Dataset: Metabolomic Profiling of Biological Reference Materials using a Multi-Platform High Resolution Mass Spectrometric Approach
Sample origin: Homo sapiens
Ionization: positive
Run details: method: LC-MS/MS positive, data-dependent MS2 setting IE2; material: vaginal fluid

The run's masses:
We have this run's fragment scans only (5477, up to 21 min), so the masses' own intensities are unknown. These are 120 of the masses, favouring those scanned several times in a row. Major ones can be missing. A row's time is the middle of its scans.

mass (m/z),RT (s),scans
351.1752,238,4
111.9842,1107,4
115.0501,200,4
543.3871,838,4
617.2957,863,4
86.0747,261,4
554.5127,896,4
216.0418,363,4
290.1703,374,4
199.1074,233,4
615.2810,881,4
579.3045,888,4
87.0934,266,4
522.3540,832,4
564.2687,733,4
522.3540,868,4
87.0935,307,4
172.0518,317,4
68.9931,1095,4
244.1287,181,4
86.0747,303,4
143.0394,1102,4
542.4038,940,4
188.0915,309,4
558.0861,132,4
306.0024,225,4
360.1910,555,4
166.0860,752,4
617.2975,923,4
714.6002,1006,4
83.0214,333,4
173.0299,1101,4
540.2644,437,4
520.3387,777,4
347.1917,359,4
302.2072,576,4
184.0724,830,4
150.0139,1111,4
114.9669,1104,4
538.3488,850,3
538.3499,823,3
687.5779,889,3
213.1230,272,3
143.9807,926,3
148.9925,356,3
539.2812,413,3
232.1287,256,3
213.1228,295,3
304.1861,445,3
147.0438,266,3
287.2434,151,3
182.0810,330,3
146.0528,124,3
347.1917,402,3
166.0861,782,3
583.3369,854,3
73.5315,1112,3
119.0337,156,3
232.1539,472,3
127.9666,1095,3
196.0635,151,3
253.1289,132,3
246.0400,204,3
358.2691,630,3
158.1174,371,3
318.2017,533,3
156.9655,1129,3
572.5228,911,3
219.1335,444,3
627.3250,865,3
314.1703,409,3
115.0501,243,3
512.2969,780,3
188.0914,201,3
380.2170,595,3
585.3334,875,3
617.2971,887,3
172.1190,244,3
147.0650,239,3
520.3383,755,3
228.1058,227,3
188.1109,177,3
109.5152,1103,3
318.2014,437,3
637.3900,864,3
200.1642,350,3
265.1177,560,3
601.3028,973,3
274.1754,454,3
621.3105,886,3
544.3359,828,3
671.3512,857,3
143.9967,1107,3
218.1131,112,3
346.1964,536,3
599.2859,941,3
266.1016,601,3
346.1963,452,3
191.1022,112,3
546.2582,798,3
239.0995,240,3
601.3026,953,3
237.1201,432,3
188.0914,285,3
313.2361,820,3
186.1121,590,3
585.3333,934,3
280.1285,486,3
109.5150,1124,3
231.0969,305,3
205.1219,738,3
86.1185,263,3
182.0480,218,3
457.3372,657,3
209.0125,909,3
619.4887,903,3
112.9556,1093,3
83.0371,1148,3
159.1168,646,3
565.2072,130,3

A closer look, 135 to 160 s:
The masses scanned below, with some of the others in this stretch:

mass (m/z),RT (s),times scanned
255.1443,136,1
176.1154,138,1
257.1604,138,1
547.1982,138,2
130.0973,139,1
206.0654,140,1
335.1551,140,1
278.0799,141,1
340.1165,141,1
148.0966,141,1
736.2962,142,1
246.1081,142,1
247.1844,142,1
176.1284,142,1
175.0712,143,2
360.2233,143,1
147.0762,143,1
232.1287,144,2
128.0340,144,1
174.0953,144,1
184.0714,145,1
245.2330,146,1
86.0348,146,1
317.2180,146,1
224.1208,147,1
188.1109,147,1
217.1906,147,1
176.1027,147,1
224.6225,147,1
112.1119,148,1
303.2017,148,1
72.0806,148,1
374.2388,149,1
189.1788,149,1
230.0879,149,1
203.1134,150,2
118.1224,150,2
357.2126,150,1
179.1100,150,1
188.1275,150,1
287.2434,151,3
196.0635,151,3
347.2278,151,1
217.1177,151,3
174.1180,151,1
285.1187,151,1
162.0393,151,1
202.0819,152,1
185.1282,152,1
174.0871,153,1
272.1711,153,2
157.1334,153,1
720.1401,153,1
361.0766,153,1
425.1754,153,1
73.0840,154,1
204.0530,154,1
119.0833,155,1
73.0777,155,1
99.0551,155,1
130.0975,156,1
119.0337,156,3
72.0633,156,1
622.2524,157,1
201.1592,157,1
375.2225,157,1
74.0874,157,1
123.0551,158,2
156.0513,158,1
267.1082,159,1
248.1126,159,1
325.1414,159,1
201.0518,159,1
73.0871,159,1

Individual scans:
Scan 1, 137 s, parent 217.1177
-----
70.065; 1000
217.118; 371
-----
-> Ion C9H17N2O4+, likely [M+H]+ of C9H16N2O4; structure open. Confidence 1.00. Class: Carboxylic acids and derivatives.
Assigned peaks: m/z 70.065 C4H8N+ | m/z 217.118 C9H17N2O4+ (precursor)
Structure candidates for C9H16N2O4 [M+H]+, most likely first: prolylthreonine, CC(O)C(NC(=O)C1CCCN1)C(=O)O (0.47) | H-thr-pro-oh, CC(O)C(N)C(=O)N1CCCC1C(=O)O (0.04) | other (0.49)

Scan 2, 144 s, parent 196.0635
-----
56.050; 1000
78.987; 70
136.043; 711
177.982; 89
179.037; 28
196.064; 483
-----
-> Ion C6H14NO4S+, likely [M+H]+ of C6H13NO4S; structure open. Confidence 0.99. Class: Carboxylic acids and derivatives.
Assigned peaks: m/z 56.050 C3H6N+ | m/z 136.043 C4H10NO2S+ loss of C2H4O2 | m/z 196.064 C6H14NO4S+ (precursor)
Structure candidates for C6H13NO4S [M+H]+, most likely first: methyl 2-amino-4-methylsulfonylbutanoate, COC(=O)C(N)CCS(C)(=O)=O (0.43) | other (0.57)

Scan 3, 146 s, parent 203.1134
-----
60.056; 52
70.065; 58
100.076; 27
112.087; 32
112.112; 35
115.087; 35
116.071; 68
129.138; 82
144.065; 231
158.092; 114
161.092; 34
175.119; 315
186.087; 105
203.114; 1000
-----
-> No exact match. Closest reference: a known compound, CCC(=O)NC(CCCN=C(N)N)C(=O)O ([M+H]+ 231.1452), shifted by -28.0313 (-C2H4). Formula C7H14N4O3, [M+H]+. The link is tentative.
Assigned peaks: m/z 70.065 C4H8N+ | m/z 100.076 C5H10NO+ | m/z 112.087 C5H10N3+ loss of C2H5NO3 | m/z 115.087 C5H11N2O+ loss of C2H4N2O2 | m/z 116.071 C5H10NO2+ loss of C2H5N3O | m/z 144.065 C6H10NO3+ loss of CH5N3 | m/z 158.092 C6H12N3O2+ loss of CH3NO | m/z 161.092 C6H13N2O3+ loss of CH2N2 | m/z 175.119 C6H15N4O2+ loss of CO | m/z 186.087 C7H12N3O3+ loss of NH3 | m/z 203.114 C7H15N4O3+ (precursor)

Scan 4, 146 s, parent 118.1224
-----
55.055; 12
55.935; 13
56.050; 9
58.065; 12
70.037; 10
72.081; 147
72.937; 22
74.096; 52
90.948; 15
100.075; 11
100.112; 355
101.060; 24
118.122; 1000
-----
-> Ion C6H16NO+, likely [M+H]+ of C6H15NO; structure open. Confidence 0.94.
Assigned peaks: m/z 72.081 C4H10N+ loss of C2H6O | m/z 74.096 C4H12N+ loss of C2H4O | m/z 100.112 C6H14N+ loss of H2O | m/z 118.122 C6H16NO+ (precursor)
Structure candidates for C6H15NO [M+H]+, most likely first: N,N-Diethylethanolamine, CCN(CC)CCO (0.36) | 3-(ethylamino)butan-2-ol, CCNC(C)C(C)O (0.07) | other (0.57)

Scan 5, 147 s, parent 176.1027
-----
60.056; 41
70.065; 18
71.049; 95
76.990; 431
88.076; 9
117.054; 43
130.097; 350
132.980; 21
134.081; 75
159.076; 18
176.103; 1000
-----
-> Ion formula C6H14N3O3+; adduct and structure open. Confidence 0.99.
Assigned peaks: m/z 70.065 C4H8N+ | m/z 71.049 C4H7O+ | m/z 117.054 C5H9O3+ loss of CH5N3 | m/z 130.097 C5H12N3O+ loss of CH2O2 | m/z 134.081 C5H12NO3+ loss of CH2N2 | m/z 159.076 C6H11N2O3+ loss of NH3 | m/z 176.103 C6H14N3O3+ (precursor)

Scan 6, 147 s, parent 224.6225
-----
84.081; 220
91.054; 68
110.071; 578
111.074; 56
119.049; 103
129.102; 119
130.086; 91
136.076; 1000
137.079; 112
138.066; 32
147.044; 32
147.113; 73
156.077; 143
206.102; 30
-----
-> Not annotated.

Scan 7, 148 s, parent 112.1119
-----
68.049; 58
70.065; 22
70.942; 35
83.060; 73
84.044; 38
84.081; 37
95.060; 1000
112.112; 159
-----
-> Ion formula C7H14N+; adduct and structure open. Some main peaks are unassigned, so the spectrum may be mixed.

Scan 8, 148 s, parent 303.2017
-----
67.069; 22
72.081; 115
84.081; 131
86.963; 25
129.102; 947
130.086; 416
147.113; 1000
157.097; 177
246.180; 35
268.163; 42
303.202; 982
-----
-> Ion C13H27N4O4+, likely [M+H]+ of C13H26N4O4; structure open. Confidence 0.99. Class: Polypeptides.
Assigned peaks: m/z 72.081 C4H10N+ | m/z 84.081 C5H10N+ | m/z 129.102 C6H13N2O+ | m/z 130.086 C6H12NO2+ | m/z 147.113 C6H15N2O2+ | m/z 157.097 C7H13N2O2+ | m/z 303.202 C13H27N4O4+ (precursor)
Structure candidates for C13H26N4O4 [M+H]+, most likely first: glycylvalyllysine, CC(C)C(NC(=O)CN)C(=O)NC(CCCCN)C(=O)O (0.48) | other (0.52)

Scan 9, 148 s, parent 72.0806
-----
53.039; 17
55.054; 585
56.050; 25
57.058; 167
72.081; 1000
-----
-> Ion formula C4H10N+; adduct and structure open. May be an in-source fragment. Confidence 1.00.
Assigned peaks: m/z 55.054 C4H7+ loss of NH3 | m/z 56.050 C3H6N+ loss of CH4 | m/z 72.081 C4H10N+ (precursor)

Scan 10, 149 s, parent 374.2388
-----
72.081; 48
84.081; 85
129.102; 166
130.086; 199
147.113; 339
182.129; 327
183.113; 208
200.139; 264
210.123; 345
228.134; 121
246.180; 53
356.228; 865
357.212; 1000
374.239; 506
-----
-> Tentatively Gln-Val-Lys, CC(C)C(NC(=O)C(N)CCC(N)=O)C(=O)NC(CCCCN)C(=O)O or a related isomer (C16H31N5O5, [M+H]+). Confidence 0.54. Class: Polypeptides.
Assigned peaks: m/z 72.081 C4H10N+ | m/z 84.081 C5H10N+ | m/z 129.102 C6H13N2O+ | m/z 130.086 C6H12NO2+ | m/z 147.113 C6H15N2O2+ | m/z 182.129 C9H16N3O+ | m/z 183.113 C9H15N2O2+ | m/z 200.139 C9H18N3O2+ | m/z 210.123 C10H16N3O2+ | m/z 228.134 C10H18N3O3+ | m/z 246.180 C11H24N3O3+ | m/z 356.228 C16H30N5O4+ loss of H2O | m/z 357.212 C16H29N4O5+ loss of NH3 | m/z 374.239 C16H32N5O5+ (precursor)

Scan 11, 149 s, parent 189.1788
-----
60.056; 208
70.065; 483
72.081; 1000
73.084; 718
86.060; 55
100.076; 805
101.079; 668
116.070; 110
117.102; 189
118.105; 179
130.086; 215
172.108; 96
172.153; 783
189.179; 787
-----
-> Tentatively N1-Acetylspermidine, CC(=O)NCCCNCCCCN (C9H21N3O, [M+H]+). Confidence 0.66. Class: Carboximidic acids and derivatives. What was isolated is the M+1 isotope of that ion.

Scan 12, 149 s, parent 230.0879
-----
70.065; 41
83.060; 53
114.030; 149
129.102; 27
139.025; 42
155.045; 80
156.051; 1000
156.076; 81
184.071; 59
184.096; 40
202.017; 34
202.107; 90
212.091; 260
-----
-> Ion C7H12N5O4+, likely [M+H]+ of C7H11N5O4; structure open. Confidence 0.74.
Assigned peaks: m/z 70.065 C4H8N+ | m/z 83.060 C4H7N2+ | m/z 114.030 C3H4N3O2+ | m/z 139.025 C4H3N4O2+ loss of C3H9NO2 | m/z 155.045 C6H7N2O3+ loss of CH5N3O | m/z 156.076 C6H10N3O2+ loss of CH2N2O2

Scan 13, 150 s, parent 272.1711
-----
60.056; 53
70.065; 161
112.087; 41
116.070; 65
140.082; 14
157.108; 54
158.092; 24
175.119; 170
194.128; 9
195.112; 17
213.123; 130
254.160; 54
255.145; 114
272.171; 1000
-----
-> Tentatively Prolylarginine, N=C(N)NCCCC(NC(=O)C1CCCN1)C(=O)O or a related isomer (C11H21N5O3, [M+H]+). Confidence 0.51. Class: Carboxylic acids and derivatives.
Assigned peaks: m/z 70.065 C4H8N+ | m/z 112.087 C5H10N3+ | m/z 116.070 C5H10NO2+ | m/z 140.082 C6H10N3O+ | m/z 157.108 C6H13N4O+ | m/z 158.092 C6H12N3O2+ | m/z 175.119 C6H15N4O2+ loss of C5H7NO | m/z 194.128 C10H16N3O+ loss of CH6N2O2 | m/z 195.112 C10H15N2O2+ loss of CH7N3O | m/z 213.123 C10H17N2O3+ loss of CH5N3 | m/z 254.160 C11H20N5O2+ loss of H2O | m/z 255.145 C11H19N4O3+ loss of NH3 | m/z 272.171 C11H22N5O3+ (precursor)

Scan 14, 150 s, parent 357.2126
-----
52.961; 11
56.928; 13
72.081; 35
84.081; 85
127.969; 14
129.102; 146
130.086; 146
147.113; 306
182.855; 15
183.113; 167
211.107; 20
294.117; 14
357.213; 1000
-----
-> Comes out with scan 10, and together they fit one molecule, C16H31N5O5, as [M+H]+ there and [M+H-NH3]+ here. That would make the ion C16H29N4O5+.
Assigned peaks: m/z 72.081 C4H10N+ | m/z 84.081 C5H10N+ | m/z 129.102 C6H13N2O+ | m/z 130.086 C6H12NO2+ | m/z 147.113 C6H15N2O2+ | m/z 183.113 C9H15N2O2+ | m/z 211.107 C10H15N2O3+ | m/z 357.213 C16H29N4O5+ (precursor)

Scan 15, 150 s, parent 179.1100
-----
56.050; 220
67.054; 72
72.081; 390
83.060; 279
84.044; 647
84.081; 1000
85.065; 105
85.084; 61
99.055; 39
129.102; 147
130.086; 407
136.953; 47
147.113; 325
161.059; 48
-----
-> No annotation.

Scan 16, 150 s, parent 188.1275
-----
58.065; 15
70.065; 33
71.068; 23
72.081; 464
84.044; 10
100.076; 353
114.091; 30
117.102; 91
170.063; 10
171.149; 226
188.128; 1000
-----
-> Ion C9H18NO3+, likely [M+H]+ of C9H17NO3; structure open. Confidence 0.87.
Assigned peaks: m/z 70.065 C4H8N+ | m/z 72.081 C4H10N+ | m/z 100.076 C5H10NO+ loss of C4H8O2 | m/z 114.091 C6H12NO+ loss of C3H6O2 | m/z 188.128 C9H18NO3+ (precursor)

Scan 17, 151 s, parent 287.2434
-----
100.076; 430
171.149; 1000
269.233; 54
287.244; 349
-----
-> Likely N1,N12-Diacetylspermine, CC(=O)NCCCNCCCCNCCCNC(C)=O (C14H30N4O2, [M+H]+). Confidence 0.72. Class: Carboximidic acids and derivatives.
Assigned peaks: m/z 100.076 C5H10NO+ (*CCCNC(C)=O) | m/z 171.149 C9H19N2O+ (*CCCCNCCCNC(C)=O) | m/z 269.233 C14H29N4O+ loss of H2O | m/z 287.244 C14H31N4O2+ (precursor)
Structure candidates for C14H30N4O2 [M+H]+, most likely first: N1,N12-Diacetylspermine, CC(=O)NCCCNCCCCNCCCNC(C)=O (0.72) | other (0.28)

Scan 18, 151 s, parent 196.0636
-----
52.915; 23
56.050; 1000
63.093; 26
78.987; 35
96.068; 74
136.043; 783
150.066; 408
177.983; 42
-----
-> Neutral losses: C2H4O2 to 136.043. Low-mass fragments fit 56.050 C3H6N+.

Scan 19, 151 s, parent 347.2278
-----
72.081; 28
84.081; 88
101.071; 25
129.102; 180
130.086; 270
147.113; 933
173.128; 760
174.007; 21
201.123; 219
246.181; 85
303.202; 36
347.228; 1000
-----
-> Tentatively isoleucylseryllysine, CCC(C)C(N)C(=O)NC(CO)C(=O)NC(CCCCN)C(=O)O or a related isomer (C15H30N4O5, [M+H]+). Confidence 0.52. Class: Polypeptides.
Assigned peaks: m/z 84.081 C5H10N+ | m/z 129.102 C6H13N2O+ | m/z 130.086 C6H12NO2+ | m/z 147.113 C6H15N2O2+ | m/z 173.128 C8H17N2O2+ | m/z 201.123 C9H17N2O3+ | m/z 246.181 C11H24N3O3+ | m/z 347.228 C15H31N4O5+ (precursor)

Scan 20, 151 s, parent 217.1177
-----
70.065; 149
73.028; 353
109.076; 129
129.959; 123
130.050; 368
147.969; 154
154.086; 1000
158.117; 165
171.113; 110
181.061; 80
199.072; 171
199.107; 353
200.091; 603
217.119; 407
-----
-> Ion C9H17N2O4+, likely [M+H]+ of C9H16N2O4; structure open. Confidence 0.92. Class: Carboxylic acids and derivatives.
Assigned peaks: m/z 70.065 C4H8N+ | m/z 73.028 C3H5O2+ | m/z 109.076 C6H9N2+ | m/z 130.050 C5H8NO3+ loss of C4H9NO | m/z 154.086 C8H12NO2+ loss of CH5NO2 | m/z 158.117 C8H16NO2+ loss of CHNO2 | m/z 171.113 C8H15N2O2+ loss of CH2O2 | m/z 199.107 C9H15N2O3+ loss of H2O | m/z 200.091 C9H14NO4+ loss of NH3 | m/z 217.119 C9H17N2O4+ (precursor)

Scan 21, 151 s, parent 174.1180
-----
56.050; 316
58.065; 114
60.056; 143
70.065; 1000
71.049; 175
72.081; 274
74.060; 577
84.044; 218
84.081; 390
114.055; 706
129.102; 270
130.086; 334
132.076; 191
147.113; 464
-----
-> Unassigned.

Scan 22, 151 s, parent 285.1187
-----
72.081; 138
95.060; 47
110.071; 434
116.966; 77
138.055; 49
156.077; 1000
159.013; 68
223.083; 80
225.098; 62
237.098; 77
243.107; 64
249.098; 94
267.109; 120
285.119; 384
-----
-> Ion C11H17N4O5+, likely [M+H]+ of C11H16N4O5; structure open. Confidence 0.94. Class: Carboxylic acids and derivatives.
Assigned peaks: m/z 72.081 C4H10N+ | m/z 95.060 C5H7N2+ | m/z 110.071 C5H8N3+ | m/z 138.055 C7H8NO2+ | m/z 156.077 C6H10N3O2+ | m/z 223.083 C9H11N4O3+ loss of C2H6O2 | m/z 225.098 C9H13N4O3+ loss of C2H4O2 | m/z 237.098 C10H13N4O3+ loss of CH4O2 | m/z 249.098 C11H13N4O3+ loss of 2 H2O | m/z 267.109 C11H15N4O4+ loss of H2O | m/z 285.119 C11H17N4O5+ (precursor)
Structure candidates for C11H16N4O5 [M+H]+, most likely first: gamma-Glu-His, NC(CCC(=O)NC(Cc1cnc[nH]1)C(=O)O)C(=O)O (0.50) | other (0.50)

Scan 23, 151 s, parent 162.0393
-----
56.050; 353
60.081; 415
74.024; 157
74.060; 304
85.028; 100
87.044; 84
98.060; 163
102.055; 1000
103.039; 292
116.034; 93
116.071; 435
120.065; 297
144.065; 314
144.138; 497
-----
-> Low-mass fragments fit 116.034 C4H6NO3+, 103.039 C4H7O3+, 102.055 C4H8NO2+, 87.044 C4H7O2+, 85.028 C4H5O2+, 74.060 C3H8NO+, 74.024 C2H4NO2+, 56.050 C3H6N+.

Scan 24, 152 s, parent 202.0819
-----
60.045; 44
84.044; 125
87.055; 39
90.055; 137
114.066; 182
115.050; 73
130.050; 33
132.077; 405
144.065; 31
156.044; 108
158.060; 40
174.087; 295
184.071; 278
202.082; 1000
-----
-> Neutral losses: H2O to 184.071, CO to 174.087. Low-mass fragments fit 174.087 C6H12N3O3+, 144.065 C6H10NO3+, 130.050 C5H8NO3+, 115.050 C4H7N2O2+, 114.066 C4H8N3O+, 90.055 C3H8NO2+, 87.055 C3H7N2O+, 84.044 C4H6NO+, 60.045 C2H6NO+. Commonly read as 84.044 (glutamate or glutamine fragment), though other structures fit.

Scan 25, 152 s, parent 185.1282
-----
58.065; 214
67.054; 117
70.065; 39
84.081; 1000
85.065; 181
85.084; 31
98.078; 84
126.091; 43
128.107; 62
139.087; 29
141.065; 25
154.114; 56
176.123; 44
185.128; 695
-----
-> Ion formula C9H17N2O2+; adduct and structure open. Confidence 1.00.
Assigned peaks: m/z 58.065 C3H8N+ | m/z 67.054 C5H7+ | m/z 84.081 C5H10N+ | m/z 85.065 C5H9O+ | m/z 126.091 C7H12NO+ loss of C2H5NO | m/z 128.107 C7H14NO+ loss of C2H3NO | m/z 185.128 C9H17N2O2+ (precursor)

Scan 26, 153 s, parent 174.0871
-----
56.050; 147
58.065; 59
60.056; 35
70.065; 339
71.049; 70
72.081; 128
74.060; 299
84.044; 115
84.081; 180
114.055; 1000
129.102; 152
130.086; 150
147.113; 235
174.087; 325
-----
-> Ion C6H12N3O3+, likely [M+H]+ of C6H11N3O3; structure open. Confidence 0.83.
Assigned peaks: m/z 56.050 C3H6N+ | m/z 58.065 C3H8N+ | m/z 70.065 C4H8N+ | m/z 71.049 C4H7O+ | m/z 72.081 C4H10N+ | m/z 74.060 C3H8NO+ | m/z 84.044 C4H6NO+ loss of C2H6N2O2 | m/z 84.081 C5H10N+ loss of CH2N2O3 | m/z 114.055 C5H8NO2+ loss of CH4N2O | m/z 174.087 C6H12N3O3+ (precursor)
Structure candidates for C6H11N3O3 [M+H]+, most likely first: 2-oxoarginine, N=C(N)NCCCC(=O)C(=O)O (0.11) | 5-(hydrazinylmethylideneamino)-2-oxopentanoic acid, NN=CNCCCC(=O)C(=O)O (0.07) | other (0.82)

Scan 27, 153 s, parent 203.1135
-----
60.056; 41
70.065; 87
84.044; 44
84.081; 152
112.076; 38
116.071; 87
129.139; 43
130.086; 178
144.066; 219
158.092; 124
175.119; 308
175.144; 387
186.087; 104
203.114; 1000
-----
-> Ion formula C7H15N4O3+; adduct and structure open. Confidence 0.98. Class: Carboxylic acids and derivatives. A better scan would help confirm this.
Assigned peaks: m/z 70.065 C4H8N+ | m/z 84.044 C4H6NO+ | m/z 84.081 C5H10N+ | m/z 112.076 C6H10NO+ loss of CH5N3O2 | m/z 116.071 C5H10NO2+ loss of C2H5N3O | m/z 130.086 C6H12NO2+ loss of CH3N3O | m/z 144.066 C6H10NO3+ loss of CH5N3 | m/z 158.092 C6H12N3O2+ loss of CH3NO | m/z 175.119 C6H15N4O2+ loss of CO | m/z 186.087 C7H12N3O3+ loss of NH3 | m/z 203.114 C7H15N4O3+ (precursor)

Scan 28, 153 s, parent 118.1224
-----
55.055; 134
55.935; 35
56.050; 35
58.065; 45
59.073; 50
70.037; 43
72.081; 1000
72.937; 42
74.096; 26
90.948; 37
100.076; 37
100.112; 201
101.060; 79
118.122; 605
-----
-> Likely N,N-Diethylethanolamine, CCN(CC)CCO (C6H15NO, [M+H]+). Confidence 0.79. Class: Organonitrogen compounds.
Assigned peaks: m/z 55.055 C4H7+ | m/z 58.065 C3H8N+ loss of C3H8O | m/z 72.081 C4H10N+ loss of C2H6O | m/z 100.112 C6H14N+ loss of H2O | m/z 118.122 C6H16NO+ (precursor)
Structure candidates for C6H15NO [M+H]+, most likely first: N,N-Diethylethanolamine, CCN(CC)CCO (0.79) | other (0.21)

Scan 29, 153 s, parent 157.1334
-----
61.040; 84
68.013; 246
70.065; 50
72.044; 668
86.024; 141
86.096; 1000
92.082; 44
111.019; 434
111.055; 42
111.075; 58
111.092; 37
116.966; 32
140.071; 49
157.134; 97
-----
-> Ion C8H17N2O+, likely [M+H]+ of C8H16N2O; structure open. Confidence 0.83.
Assigned peaks: m/z 68.013 C3H2NO+ | m/z 70.065 C4H8N+ loss of C4H9NO | m/z 72.044 C3H6NO+ loss of C5H11N | m/z 86.096 C5H12N+ loss of C3H5NO | m/z 157.134 C8H17N2O+ (precursor)

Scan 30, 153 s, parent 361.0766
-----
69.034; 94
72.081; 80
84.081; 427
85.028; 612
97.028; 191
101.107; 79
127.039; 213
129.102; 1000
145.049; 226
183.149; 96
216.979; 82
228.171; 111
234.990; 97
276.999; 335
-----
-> Low-mass fragments fit 145.049 C6H9O4+, 129.102 C6H13N2O+, 127.039 C6H7O3+, 101.107 C5H13N2+, 97.028 C5H5O2+, 85.028 C4H5O2+, 84.081 C5H10N+, 72.081 C4H10N+, 69.034 C4H5O+. Commonly read as 84.081 (lysine or pipecolate immonium), though other structures fit. Formula candidates: C11H19N2NaO8P+ 0.08.

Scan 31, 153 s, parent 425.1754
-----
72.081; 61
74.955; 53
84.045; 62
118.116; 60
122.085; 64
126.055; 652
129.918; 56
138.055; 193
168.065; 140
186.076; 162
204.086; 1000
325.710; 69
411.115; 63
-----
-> Tentatively NAGOS-2, CC(=O)NC1C(O)OC(CO)C(OC2OC(CO)C(O)C(O)C2NC(C)=O)C1O or a related isomer (C16H28N2O11, [M+H]+). Confidence 0.52. Class: Organooxygen compounds.
Assigned peaks: m/z 72.081 C4H10N+ | m/z 84.045 C4H6NO+ | m/z 126.055 C6H8NO2+ | m/z 138.055 C7H8NO2+ | m/z 168.065 C8H10NO3+ | m/z 186.076 C8H12NO4+ | m/z 204.086 C8H14NO5+
Structure candidates for C16H28N2O11 [M+H]+, most likely first: NAGOS-2, CC(=O)NC1C(O)OC(CO)C(OC2OC(CO)C(O)C(O)C2NC(C)=O)C1O (0.35) | GlcpNAc-(1->3)-GalpNAc, CC(=O)NC1C(OC2C(O)C(CO)OC(O)C2NC(C)=O)OC(CO)C(O)C1O (0.20) | CC(=O)NC1C(O)OC(COC2OC(CO)C(O)C(O)C2NC(C)=O)C(O)C1O (0.05) | alpha-GalpNAc-(1->3)-GalfNAc, CC(=O)NC1C(OC2C(NC(C)=O)C(O)OC2C(O)CO)OC(CO)C(O)C1O (0.04) | other (0.36)

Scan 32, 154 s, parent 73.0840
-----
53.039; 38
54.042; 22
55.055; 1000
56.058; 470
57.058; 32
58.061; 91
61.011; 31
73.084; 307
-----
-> Ion formula C4H10N+; adduct and structure open. What was isolated is the M+1 isotope of that ion. Confidence 0.98.

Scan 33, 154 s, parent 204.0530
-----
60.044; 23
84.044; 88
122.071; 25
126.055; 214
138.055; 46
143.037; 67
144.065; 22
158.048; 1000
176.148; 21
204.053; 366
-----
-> Ion formula probably C7H11ClN3O2+. Confidence 0.79.
Assigned peaks: m/z 84.044 C4H6NO+ | m/z 126.055 C6H8NO2+ loss of CH3ClN2 | m/z 138.055 C7H8NO2+ loss of H3ClN2 | m/z 143.037 C6H8ClN2+ loss of CH3NO2 | m/z 158.048 C6H9ClN3+ loss of CH2O2 | m/z 204.053 C7H11ClN3O2+ (precursor)

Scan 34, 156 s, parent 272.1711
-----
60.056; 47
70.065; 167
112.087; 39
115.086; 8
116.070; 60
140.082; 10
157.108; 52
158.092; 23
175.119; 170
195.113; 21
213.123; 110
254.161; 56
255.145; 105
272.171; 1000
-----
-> Tentatively Prolylarginine, N=C(N)NCCCC(NC(=O)C1CCCN1)C(=O)O or a related isomer (C11H21N5O3, [M+H]+). Confidence 0.51. Class: Carboxylic acids and derivatives.
Assigned peaks: m/z 70.065 C4H8N+ | m/z 112.087 C5H10N3+ | m/z 115.086 C5H11N2O+ | m/z 116.070 C5H10NO2+ | m/z 140.082 C6H10N3O+ | m/z 157.108 C6H13N4O+ | m/z 158.092 C6H12N3O2+ | m/z 175.119 C6H15N4O2+ loss of C5H7NO | m/z 195.113 C10H15N2O2+ loss of CH7N3O | m/z 213.123 C10H17N2O3+ loss of CH5N3 | m/z 254.161 C11H20N5O2+ loss of H2O | m/z 255.145 C11H19N4O3+ loss of NH3 | m/z 272.171 C11H22N5O3+ (precursor)

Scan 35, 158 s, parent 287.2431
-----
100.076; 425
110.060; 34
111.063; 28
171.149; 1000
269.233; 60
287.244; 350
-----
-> Likely N1,N12-Diacetylspermine, CC(=O)NCCCNCCCCNCCCNC(C)=O (C14H30N4O2, [M+H]+). Confidence 0.72. Class: Carboximidic acids and derivatives.
Assigned peaks: m/z 100.076 C5H10NO+ (*CCCNC(C)=O) | m/z 171.149 C9H19N2O+ (*CCCCNCCCNC(C)=O) | m/z 269.233 C14H29N4O+ loss of H2O | m/z 287.244 C14H31N4O2+ (precursor)
Structure candidates for C14H30N4O2 [M+H]+, most likely first: N1,N12-Diacetylspermine, CC(=O)NCCCNCCCCNCCCNC(C)=O (0.72) | other (0.28)

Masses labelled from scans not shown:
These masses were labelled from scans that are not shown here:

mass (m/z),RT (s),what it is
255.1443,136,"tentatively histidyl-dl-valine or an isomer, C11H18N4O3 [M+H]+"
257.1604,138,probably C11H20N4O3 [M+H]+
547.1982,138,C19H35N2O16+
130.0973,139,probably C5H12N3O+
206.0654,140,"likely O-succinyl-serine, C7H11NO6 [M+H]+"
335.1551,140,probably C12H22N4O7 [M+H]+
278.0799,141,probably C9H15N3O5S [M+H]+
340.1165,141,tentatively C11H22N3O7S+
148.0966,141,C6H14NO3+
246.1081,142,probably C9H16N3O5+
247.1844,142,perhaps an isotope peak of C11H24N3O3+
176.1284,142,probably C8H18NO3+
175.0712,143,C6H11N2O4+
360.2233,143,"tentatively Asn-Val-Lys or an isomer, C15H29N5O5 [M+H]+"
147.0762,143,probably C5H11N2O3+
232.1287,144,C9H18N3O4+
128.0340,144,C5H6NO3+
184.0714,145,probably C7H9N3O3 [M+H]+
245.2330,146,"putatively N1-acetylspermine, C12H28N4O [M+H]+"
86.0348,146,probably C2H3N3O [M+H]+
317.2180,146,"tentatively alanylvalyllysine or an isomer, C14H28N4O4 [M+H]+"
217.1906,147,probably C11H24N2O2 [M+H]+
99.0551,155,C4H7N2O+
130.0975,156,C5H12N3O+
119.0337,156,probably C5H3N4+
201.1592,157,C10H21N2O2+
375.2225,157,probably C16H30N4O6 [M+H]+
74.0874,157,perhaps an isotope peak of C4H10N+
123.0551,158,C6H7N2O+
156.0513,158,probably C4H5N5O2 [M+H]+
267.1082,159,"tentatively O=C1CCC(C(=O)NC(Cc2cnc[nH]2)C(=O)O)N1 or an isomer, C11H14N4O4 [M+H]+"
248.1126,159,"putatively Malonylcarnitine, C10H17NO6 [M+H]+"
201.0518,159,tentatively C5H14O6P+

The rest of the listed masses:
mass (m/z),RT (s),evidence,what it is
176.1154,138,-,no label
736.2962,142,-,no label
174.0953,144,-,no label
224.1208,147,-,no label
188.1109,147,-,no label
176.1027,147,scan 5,C6H14N3O3+
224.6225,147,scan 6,no label
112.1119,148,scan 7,probably C7H14N+ (the spectrum may be mixed)
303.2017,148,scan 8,probably C13H26N4O4 [M+H]+
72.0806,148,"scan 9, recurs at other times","C4H10N+ (perhaps background, or a peak's tail)"
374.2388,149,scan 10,"tentatively Gln-Val-Lys or an isomer, C16H31N5O5 [M+H]+"
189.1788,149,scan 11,perhaps an isotope peak of C9H22N3O+
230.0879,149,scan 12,probably C7H11N5O4 [M+H]+
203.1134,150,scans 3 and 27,probably C7H14N4O3 [M+H]+
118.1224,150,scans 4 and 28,"likely N,N-Diethylethanolamine, C6H15NO [M+H]+, usually a lab contaminant"
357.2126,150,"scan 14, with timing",probably [M+H-NH3]+ of the molecule that gives 374.2388 (tentatively Gln-Val-Lys or an isomer)
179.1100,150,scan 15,no label
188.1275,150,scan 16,probably C9H17NO3 [M+H]+
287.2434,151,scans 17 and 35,"likely N1,N12-Diacetylspermine, C14H30N4O2 [M+H]+"
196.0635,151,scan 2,probably C6H13NO4S [M+H]+
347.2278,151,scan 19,"tentatively isoleucylseryllysine or an isomer, C15H30N4O5 [M+H]+"
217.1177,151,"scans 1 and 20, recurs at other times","probably C9H16N2O4 [M+H]+ (perhaps background, or a peak's tail)"
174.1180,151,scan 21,no label
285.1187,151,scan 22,probably C11H16N4O5 [M+H]+
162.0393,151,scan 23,no label
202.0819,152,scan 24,no label
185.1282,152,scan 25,C9H17N2O2+
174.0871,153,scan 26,probably C6H11N3O3 [M+H]+
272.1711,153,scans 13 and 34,"tentatively Prolylarginine or an isomer, C11H21N5O3 [M+H]+"
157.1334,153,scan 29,probably C8H16N2O [M+H]+
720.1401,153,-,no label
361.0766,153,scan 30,no label
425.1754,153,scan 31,"tentatively NAGOS-2 or an isomer, C16H28N2O11 [M+H]+"
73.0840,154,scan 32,perhaps an isotope peak of C4H10N+
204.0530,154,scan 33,tentatively C7H11ClN3O2+
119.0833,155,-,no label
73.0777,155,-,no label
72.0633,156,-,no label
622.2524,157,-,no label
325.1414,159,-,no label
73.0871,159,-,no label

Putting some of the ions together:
- At 149 s, 2 masses probably come from one molecule, tentatively Gln-Val-Lys or an isomer (C16H31N5O5): 374.2388 [M+H]+ and 357.2126 [M+H-NH3]+.